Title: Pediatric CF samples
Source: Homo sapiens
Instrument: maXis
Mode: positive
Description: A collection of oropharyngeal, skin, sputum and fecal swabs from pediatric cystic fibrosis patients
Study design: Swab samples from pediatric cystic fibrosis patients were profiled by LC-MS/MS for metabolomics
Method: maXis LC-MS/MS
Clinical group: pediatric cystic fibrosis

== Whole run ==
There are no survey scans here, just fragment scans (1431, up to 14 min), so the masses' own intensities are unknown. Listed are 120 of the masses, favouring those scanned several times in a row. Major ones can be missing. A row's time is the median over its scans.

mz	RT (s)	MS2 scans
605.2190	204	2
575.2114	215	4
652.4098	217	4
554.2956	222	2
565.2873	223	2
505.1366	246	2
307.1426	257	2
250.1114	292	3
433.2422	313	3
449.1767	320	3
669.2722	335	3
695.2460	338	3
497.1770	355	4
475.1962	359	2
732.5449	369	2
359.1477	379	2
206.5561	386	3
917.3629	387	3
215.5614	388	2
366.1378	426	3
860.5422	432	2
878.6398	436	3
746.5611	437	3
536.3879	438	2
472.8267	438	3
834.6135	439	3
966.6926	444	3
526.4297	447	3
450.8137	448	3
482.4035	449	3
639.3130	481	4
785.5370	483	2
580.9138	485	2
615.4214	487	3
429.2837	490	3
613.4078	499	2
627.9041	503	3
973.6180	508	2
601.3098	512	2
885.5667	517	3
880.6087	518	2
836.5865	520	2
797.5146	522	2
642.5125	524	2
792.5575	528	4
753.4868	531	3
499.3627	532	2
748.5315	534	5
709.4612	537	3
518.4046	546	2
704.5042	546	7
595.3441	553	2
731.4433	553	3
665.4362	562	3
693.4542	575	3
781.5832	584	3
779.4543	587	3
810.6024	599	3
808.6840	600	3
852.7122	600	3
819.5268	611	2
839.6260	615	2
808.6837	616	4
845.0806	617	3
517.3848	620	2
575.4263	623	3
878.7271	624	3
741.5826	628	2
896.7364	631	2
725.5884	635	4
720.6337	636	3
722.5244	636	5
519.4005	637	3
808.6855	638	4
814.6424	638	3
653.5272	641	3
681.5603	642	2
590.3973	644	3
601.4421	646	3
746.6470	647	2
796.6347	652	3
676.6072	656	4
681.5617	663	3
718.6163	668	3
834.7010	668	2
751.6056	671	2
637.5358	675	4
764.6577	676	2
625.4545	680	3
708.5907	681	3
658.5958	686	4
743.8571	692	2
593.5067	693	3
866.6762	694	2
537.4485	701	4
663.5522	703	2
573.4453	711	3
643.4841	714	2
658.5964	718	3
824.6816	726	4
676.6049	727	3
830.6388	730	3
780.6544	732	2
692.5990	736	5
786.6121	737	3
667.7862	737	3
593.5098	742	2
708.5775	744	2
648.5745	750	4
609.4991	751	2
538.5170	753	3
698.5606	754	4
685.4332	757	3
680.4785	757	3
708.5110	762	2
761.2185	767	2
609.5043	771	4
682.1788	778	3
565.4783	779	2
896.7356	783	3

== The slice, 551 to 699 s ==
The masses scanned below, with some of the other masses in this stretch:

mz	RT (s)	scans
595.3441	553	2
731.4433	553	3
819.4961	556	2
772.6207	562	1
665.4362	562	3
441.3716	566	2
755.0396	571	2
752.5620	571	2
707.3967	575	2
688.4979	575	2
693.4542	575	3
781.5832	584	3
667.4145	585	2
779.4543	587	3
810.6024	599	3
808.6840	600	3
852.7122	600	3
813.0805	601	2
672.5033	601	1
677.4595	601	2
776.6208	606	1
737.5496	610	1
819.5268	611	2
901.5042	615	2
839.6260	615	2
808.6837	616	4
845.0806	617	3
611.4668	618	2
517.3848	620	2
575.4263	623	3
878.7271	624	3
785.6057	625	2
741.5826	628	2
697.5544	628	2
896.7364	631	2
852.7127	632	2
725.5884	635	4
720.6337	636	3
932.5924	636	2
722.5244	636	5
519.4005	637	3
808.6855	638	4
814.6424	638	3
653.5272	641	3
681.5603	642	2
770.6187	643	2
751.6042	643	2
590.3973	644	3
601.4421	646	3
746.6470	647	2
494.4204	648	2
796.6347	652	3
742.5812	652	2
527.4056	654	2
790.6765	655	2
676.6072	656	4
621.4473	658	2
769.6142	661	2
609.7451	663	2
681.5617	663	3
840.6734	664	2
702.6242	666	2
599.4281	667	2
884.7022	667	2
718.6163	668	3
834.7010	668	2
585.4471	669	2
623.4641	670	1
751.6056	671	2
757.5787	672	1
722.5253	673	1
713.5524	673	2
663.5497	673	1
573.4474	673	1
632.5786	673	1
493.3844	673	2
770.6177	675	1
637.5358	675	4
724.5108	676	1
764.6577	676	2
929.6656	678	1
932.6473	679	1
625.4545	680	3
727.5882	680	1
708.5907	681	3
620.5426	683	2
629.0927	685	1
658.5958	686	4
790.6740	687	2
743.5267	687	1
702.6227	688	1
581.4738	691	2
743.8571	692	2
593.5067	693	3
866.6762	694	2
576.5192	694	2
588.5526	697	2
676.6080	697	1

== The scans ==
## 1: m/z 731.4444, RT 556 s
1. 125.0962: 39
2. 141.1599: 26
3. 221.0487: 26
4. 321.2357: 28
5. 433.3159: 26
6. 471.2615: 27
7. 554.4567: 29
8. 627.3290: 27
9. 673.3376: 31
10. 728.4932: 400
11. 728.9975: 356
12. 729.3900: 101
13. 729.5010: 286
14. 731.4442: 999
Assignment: Fragments with one fitting formula: 125.0962 C8H13O+.

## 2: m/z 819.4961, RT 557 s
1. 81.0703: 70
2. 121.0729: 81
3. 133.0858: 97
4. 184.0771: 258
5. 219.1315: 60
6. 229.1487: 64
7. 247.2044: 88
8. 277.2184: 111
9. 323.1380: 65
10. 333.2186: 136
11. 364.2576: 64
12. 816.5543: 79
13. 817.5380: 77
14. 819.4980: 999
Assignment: Fragments with one fitting formula: 133.0858 C6H13O3+, 81.0703 C6H9+. Commonly read as 133.0858 (polyethylene glycol unit), though other structures fit.

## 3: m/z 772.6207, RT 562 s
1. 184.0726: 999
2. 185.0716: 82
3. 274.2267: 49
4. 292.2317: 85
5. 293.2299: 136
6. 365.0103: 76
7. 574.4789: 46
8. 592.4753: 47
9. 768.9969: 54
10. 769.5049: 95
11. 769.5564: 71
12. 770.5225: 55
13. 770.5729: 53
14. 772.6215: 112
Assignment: Lipid: PC O-36:2 (C44H86NO7P, [M+H]+).
Peaks:
184.0726: C5H15NO4P+
772.6215: precursor

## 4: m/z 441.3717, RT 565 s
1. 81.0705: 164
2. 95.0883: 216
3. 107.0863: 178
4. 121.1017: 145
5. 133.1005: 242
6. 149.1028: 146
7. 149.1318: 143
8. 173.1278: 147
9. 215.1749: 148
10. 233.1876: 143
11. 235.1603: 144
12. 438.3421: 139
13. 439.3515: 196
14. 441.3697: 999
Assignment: Likely formula C30H48O2 ([M+H]+, ion C30H49O2+).

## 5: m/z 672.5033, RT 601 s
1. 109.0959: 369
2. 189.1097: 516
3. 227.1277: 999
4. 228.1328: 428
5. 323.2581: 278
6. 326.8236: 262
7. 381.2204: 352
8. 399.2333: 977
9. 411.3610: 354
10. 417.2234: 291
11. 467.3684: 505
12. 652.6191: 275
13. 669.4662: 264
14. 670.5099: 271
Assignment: Not annotated.

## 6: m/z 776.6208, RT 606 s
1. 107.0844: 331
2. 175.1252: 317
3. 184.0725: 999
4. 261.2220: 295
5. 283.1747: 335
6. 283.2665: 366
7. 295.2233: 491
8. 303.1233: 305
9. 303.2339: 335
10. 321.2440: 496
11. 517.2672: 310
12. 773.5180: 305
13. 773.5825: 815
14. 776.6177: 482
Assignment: Fragments with one fitting formula: 107.0844 C8H11+.

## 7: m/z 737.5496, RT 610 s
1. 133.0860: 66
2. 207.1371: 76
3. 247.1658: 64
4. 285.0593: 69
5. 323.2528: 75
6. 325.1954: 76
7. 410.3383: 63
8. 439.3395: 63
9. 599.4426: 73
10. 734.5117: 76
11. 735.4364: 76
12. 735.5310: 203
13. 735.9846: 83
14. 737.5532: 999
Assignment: Fragments with one fitting formula: 133.0860 C6H13O3+. Commonly read as 133.0860 (polyethylene glycol unit), though other structures fit.

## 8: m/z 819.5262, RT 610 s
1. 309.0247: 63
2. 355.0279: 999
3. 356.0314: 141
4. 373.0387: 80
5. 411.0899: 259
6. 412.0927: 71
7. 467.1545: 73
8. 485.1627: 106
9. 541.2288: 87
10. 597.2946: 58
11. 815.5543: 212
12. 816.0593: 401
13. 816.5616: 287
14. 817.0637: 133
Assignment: Ion formula probably C42H76NO14+. The selected precursor is its M+1 isotope peak.

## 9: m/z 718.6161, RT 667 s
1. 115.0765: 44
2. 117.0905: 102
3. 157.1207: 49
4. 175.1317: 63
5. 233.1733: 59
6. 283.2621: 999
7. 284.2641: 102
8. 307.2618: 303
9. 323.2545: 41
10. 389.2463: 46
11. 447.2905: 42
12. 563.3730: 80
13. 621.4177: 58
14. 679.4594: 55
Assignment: Ranked ion formulas (unconfirmed): C41H84NO8+, score 0.65. If C41H84NO8+: fragment formulas: 307.2618 C20H35O2+, 283.2621 C18H35O2+, 233.1733 C12H25O4+, 175.1317 C9H19O3+, 117.0905 C6H13O2+.

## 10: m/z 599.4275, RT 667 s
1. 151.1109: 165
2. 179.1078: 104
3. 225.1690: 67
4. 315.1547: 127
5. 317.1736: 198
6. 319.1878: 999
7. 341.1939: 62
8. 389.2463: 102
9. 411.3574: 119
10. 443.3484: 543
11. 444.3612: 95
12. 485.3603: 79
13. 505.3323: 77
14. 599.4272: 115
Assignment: Ion formula probably C37H59O6+. A better scan would help confirm this.
Peaks:
151.1109: C10H15O+
317.1736: C19H25O4+
319.1878: C19H27O4+
341.1939: C18H29O6+
443.3484: C29H47O3+
485.3603: C31H49O4+
599.4272: precursor
Chance of each structure for C37H58O6 [M+H]+:
Hericenone G, CCCCCCCCCCCCCCCCCC(=O)OCc1cc(OC)c2c(c1C=O)OC(C)(CC(=O)C=C(C)C)CC2: 24%
Hericenone D, CCCCCCCCCCCCCCCCCC(=O)OCc1cc(OC)c(CC=C(C)CC(=O)C=C(C)C)c(O)c1C=O: 20%
none of these: 56%

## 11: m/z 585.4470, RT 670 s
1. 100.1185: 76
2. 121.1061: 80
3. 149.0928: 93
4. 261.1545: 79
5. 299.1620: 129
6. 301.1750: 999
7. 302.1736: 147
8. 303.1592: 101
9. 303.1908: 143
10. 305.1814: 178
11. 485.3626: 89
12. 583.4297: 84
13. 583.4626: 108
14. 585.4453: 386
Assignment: Ion formula probably C37H61O5+. A better scan would help confirm this. Some main peaks are unassigned, so the spectrum may be mixed.

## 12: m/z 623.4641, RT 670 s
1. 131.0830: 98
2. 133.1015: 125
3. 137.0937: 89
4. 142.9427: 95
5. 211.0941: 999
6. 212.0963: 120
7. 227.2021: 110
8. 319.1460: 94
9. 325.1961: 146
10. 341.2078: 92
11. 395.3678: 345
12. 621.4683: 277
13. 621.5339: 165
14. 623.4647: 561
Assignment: Ion formula probably C38H64NaO5+. This ion alone may not settle the call.
Peaks:
133.1015: C10H13+
137.0937: C7H14NaO+
211.0941: C9H16NaO4+
325.1961: C16H30NaO5+
341.2078: C20H30NaO3+
395.3678: C29H47+
623.4647: precursor

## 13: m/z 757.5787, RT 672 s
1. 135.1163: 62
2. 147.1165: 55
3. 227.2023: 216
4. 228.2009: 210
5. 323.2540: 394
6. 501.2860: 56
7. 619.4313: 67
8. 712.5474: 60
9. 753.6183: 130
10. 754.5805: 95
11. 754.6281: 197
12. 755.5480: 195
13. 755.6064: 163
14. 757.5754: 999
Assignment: Fragments with one fitting formula: 147.1165 C11H15+, 135.1163 C10H15+.

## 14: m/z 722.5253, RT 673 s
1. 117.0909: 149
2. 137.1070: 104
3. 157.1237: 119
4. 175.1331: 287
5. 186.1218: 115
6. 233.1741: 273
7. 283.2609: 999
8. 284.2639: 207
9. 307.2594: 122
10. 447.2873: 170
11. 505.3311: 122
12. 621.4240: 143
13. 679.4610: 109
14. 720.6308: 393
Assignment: Fragments with one fitting formula: 137.1070 C8H13N2+, 117.0909 C6H13O2+.

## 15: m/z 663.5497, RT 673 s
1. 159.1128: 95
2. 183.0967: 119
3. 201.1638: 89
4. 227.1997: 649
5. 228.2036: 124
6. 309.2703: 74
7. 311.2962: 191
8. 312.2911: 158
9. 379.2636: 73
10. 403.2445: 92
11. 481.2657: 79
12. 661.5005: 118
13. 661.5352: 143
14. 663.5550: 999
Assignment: Ion formula probably C41H75O6+. A better scan would help confirm this.

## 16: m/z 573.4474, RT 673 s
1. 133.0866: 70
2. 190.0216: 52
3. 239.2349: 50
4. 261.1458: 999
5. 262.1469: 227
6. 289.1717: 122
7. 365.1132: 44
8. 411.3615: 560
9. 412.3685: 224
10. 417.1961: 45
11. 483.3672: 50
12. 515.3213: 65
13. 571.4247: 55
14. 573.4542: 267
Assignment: Ion formula probably C36H61O5+. A better scan would help confirm this. Some main peaks are unassigned, so the spectrum may be mixed.

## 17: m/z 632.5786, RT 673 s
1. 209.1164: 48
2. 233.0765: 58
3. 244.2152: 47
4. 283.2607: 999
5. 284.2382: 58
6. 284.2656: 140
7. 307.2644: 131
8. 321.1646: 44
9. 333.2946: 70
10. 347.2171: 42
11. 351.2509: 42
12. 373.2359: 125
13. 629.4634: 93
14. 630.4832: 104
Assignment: The ion is C37H78NO6+. A better scan would help confirm this.

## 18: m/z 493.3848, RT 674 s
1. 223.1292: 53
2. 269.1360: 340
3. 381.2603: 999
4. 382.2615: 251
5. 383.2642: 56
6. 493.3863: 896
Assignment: Likely formula C28H54O5 ([M+Na]+, ion C28H54NaO5+).
Peaks:
223.1292: C11H20NaO3+
269.1360: C12H22NaO5+
381.2603: C20H38NaO5+
493.3863: precursor
Chance of each structure for C28H54O5 [M+Na]+:
2-ethylhexyl 6-[6-(2-ethylhexoxy)-6-oxohexoxy]hexanoate, CCCCC(CC)COC(=O)CCCCCOCCCCCC(=O)OCC(CC)CCCC: 21%
CCCCC(CC)COC(=O)CC(OCC(CC)CCCC)C(=O)OCC(CC)CCCC (in silico): 3%
none of these: 76%

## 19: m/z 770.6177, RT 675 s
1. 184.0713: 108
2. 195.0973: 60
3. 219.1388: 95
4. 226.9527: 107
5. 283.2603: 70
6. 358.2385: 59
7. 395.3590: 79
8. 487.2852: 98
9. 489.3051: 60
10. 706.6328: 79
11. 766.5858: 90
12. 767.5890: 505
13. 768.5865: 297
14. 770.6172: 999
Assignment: Not annotated.

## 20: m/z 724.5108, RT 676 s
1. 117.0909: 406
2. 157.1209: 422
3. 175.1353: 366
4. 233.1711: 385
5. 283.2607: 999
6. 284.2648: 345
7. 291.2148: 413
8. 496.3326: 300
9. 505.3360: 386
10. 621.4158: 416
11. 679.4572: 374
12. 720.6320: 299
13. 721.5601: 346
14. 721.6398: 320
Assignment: Fragments with one fitting formula: 117.0909 C6H13O2+.

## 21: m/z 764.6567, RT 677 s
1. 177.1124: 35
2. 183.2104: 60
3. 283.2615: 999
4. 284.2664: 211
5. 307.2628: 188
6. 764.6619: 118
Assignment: Ion formula probably C43H90NO9+.
Peaks:
183.2104: C13H27+
283.2615: C18H35O2+
307.2628: C20H35O2+
764.6619: precursor
Chance of each structure for C43H86O9 [M+NH4]+:
CCCCCCCCCCCCCCCC(=O)OCCOCCOCCOCCOCCOCCOCCOCCCCCCCCCCCCC: 48%
none of these: 52%

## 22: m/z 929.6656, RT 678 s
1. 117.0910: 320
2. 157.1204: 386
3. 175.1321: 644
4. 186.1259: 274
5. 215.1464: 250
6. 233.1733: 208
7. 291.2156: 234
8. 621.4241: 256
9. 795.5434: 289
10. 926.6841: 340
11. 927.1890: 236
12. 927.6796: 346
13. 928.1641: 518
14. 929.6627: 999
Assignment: Fragments with one fitting formula: 117.0910 C6H13O2+.

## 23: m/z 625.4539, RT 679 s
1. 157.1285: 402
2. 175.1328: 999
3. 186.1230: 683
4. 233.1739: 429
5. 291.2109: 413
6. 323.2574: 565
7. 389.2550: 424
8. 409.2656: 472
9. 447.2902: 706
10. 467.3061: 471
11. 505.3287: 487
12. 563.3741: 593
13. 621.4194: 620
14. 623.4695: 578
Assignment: Not annotated.

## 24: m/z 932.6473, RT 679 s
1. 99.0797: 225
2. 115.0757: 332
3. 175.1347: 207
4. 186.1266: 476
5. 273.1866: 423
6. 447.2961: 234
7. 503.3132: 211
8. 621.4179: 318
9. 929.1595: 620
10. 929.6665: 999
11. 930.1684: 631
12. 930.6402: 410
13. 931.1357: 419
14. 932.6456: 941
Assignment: Fragments with one fitting formula: 115.0757 C6H11O2+.

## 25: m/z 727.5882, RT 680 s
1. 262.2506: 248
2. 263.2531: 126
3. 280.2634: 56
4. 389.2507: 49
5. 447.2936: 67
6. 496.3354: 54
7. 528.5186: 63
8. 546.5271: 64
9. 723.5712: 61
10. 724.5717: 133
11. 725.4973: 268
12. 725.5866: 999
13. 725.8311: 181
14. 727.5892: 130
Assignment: Ion formula probably C42H80NO8+. The selected precursor is its M+1 isotope peak.

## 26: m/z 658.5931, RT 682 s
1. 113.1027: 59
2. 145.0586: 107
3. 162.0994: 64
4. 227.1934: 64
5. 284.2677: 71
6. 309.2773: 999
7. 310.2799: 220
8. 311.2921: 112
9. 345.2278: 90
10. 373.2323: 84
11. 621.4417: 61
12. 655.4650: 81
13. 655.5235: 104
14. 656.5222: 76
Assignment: Ranked ion formulas (unconfirmed): C39H80NO6+, score 0.19.

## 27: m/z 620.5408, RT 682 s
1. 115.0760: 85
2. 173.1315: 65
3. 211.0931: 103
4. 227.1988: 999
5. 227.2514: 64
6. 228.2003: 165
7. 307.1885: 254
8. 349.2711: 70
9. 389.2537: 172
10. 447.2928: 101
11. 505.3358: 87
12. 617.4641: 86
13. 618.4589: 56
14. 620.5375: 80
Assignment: Ion formula probably C35H74NO7+. A better scan would help confirm this.
Peaks:
115.0760: C6H11O2+
173.1315: C13H17+
227.1988: C14H27O2+
620.5375: precursor
Chance of each structure for C35H70O7 [M+NH4]+:
CCCCCCCCCCCCCOCCOCCOCCOCCOCCOC(=O)CCCCCCCCCCC: 26%
none of these: 74%

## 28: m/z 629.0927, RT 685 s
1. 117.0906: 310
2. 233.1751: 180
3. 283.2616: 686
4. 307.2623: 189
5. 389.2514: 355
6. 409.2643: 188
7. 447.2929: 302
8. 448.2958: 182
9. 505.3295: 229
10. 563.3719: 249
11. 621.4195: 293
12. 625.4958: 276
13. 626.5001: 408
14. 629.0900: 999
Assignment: Fragments with one fitting formula: 117.0906 C6H13O2+.

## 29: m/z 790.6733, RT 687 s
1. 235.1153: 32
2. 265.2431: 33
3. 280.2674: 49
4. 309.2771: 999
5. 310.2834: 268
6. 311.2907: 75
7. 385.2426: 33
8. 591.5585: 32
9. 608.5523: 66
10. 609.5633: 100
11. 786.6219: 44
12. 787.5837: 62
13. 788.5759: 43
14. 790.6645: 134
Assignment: Likely formula C45H88O9 ([M+NH4]+, ion C45H92NO9+). A better scan would help confirm this.
Peaks:
309.2771: C20H37O2+
Chance of each structure for C45H88O9 [M+NH4]+:
CCCCCCCCC=CCCCCCCCC(=O)OCCOCCOCCOCCOCCOCCOCCOCCCCCCCCCCCCC (in silico): 15%
none of these: 85%

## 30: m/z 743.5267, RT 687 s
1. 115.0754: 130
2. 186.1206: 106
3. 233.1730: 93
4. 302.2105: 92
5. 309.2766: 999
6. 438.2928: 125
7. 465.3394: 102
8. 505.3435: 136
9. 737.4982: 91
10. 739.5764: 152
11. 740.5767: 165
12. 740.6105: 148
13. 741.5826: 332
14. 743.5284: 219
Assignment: Fragments with one fitting formula: 115.0754 C6H11O2+.

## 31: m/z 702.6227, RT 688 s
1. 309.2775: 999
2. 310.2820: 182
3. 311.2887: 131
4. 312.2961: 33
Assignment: Ion formula probably C41H84NO7+.
Peaks:
309.2775: C20H37O2+

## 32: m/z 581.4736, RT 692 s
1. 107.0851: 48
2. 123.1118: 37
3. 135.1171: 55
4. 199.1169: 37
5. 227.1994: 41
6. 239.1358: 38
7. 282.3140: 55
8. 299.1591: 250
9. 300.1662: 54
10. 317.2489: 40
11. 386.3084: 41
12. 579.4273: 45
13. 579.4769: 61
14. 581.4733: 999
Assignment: Ion formula probably C33H66NaO6+. This ion alone may not settle the call.

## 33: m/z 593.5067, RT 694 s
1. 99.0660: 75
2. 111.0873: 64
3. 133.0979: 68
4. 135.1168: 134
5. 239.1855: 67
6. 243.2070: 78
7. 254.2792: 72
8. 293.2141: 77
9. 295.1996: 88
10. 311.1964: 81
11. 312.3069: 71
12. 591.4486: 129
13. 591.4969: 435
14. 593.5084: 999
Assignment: Fragments with one fitting formula: 135.1168 C10H15+, 99.0660 C3H7N4+.

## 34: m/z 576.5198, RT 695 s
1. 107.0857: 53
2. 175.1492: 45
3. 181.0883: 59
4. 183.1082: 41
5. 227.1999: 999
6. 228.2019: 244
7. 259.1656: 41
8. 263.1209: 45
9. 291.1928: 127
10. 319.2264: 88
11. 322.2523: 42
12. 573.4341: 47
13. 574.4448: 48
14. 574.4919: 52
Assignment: Likely formula C33H66O6 ([M+NH4]+, ion C33H70NO6+). Class: Fatty Acyls.
Peaks:
107.0857: C8H11+
227.1999: C14H27O2+
Chance of each structure for C33H66O6 [M+NH4]+:
2-[2-[2-(2-tridecoxyethoxy)ethoxy]ethoxy]ethyl dodecanoate, CCCCCCCCCCCCCOCCOCCOCCOCCOC(=O)CCCCCCCCCCC: 51%
none of these: 49%

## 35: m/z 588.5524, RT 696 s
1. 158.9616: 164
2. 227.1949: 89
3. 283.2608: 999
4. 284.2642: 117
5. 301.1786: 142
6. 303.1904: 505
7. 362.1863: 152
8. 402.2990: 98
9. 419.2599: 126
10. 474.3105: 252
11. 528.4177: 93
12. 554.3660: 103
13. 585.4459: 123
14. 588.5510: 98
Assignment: Ion formula probably C35H74NO5+. A better scan would help confirm this.

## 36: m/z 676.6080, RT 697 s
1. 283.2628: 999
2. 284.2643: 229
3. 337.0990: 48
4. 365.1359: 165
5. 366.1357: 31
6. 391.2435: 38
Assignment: [M+NH4]+ of C39H78O7; probably CCCCCCCCCCCCCCCC(=O)OCCOCCOCCOCCOCCOCCCCCCCCCCCCC or a near isomer.
Peaks:
283.2628: C18H35O2+

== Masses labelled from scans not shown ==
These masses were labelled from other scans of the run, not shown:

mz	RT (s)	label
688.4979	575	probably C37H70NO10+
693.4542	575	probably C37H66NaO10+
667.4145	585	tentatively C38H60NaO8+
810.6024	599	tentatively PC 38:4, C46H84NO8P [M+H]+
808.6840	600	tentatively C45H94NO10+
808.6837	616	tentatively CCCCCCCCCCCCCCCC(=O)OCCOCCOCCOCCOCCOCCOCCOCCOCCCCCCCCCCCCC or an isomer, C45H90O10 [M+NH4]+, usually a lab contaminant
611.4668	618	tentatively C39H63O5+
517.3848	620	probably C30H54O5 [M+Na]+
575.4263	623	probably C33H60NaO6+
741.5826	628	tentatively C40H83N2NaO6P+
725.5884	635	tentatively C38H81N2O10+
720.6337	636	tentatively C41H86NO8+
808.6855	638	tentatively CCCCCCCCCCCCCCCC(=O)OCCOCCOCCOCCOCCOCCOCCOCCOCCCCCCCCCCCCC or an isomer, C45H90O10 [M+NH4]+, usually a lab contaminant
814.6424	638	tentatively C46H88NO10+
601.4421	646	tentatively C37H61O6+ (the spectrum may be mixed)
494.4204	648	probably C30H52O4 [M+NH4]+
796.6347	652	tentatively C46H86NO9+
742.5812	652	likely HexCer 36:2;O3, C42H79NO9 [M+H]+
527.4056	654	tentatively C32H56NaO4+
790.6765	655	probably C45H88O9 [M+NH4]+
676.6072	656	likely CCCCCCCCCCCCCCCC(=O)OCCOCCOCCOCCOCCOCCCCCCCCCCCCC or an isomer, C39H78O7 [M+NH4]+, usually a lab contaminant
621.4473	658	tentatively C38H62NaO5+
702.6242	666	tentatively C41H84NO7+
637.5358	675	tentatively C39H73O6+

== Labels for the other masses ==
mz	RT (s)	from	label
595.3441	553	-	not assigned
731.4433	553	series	likely a PEG-type polymer or detergent, one of a series with steps of C2H4O
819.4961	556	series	likely a PEG-type polymer or detergent, one of a series with steps of C2H4O
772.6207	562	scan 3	PC O-36:2, C44H86NO7P [M+H]+
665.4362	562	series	likely a PEG-type polymer or detergent, one of a series with steps of C2H4O
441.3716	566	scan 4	probably C30H48O2 [M+H]+
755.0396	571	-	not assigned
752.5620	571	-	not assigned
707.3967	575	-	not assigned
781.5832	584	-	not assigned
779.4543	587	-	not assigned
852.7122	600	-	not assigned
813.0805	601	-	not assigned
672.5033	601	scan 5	not assigned
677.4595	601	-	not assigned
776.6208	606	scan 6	not assigned
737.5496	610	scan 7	not assigned
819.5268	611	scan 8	perhaps an isotope peak of C42H76NO14+
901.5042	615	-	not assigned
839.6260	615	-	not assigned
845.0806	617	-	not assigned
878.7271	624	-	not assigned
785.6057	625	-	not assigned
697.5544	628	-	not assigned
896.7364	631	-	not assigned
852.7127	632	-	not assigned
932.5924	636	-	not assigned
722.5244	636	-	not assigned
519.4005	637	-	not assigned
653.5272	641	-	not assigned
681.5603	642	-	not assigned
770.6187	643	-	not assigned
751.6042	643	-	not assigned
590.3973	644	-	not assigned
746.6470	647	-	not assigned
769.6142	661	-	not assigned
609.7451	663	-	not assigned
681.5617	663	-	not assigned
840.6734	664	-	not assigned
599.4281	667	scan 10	tentatively C37H59O6+
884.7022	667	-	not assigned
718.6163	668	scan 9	not assigned
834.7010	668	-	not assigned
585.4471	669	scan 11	tentatively C37H61O5+ (the spectrum may be mixed)
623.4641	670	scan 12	tentatively C38H64NaO5+
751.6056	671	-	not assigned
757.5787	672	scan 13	not assigned
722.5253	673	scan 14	not assigned
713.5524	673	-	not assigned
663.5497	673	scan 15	tentatively C41H75O6+
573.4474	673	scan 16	tentatively C36H61O5+ (the spectrum may be mixed)
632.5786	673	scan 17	probably C37H78NO6+
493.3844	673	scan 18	probably C28H54O5 [M+Na]+
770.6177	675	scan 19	not assigned
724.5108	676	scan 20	not assigned
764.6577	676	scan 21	tentatively C43H90NO9+
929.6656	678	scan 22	not assigned
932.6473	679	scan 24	not assigned
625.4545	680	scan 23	not assigned
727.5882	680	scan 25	perhaps an isotope peak of C42H80NO8+
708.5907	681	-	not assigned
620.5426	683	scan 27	tentatively C35H74NO7+
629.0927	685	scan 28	not assigned
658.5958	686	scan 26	not assigned
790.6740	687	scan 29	probably C45H88O9 [M+NH4]+
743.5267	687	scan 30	not assigned
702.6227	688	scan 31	tentatively C41H84NO7+
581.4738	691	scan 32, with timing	probably [M+Na]+ of the molecule that gives 576.5192 (C33H66O6)
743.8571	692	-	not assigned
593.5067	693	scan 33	not assigned
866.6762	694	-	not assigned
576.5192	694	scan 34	probably C33H66O6 [M+NH4]+
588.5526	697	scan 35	tentatively C35H74NO5+
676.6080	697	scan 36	likely CCCCCCCCCCCCCCCC(=O)OCCOCCOCCOCCOCCOCCCCCCCCCCCCC or an isomer, C39H78O7 [M+NH4]+, usually a lab contaminant

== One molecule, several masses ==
- At 694 s, 2 masses probably come from one molecule, C33H66O6: 576.5192 [M+NH4]+ and 581.4738 [M+Na]+.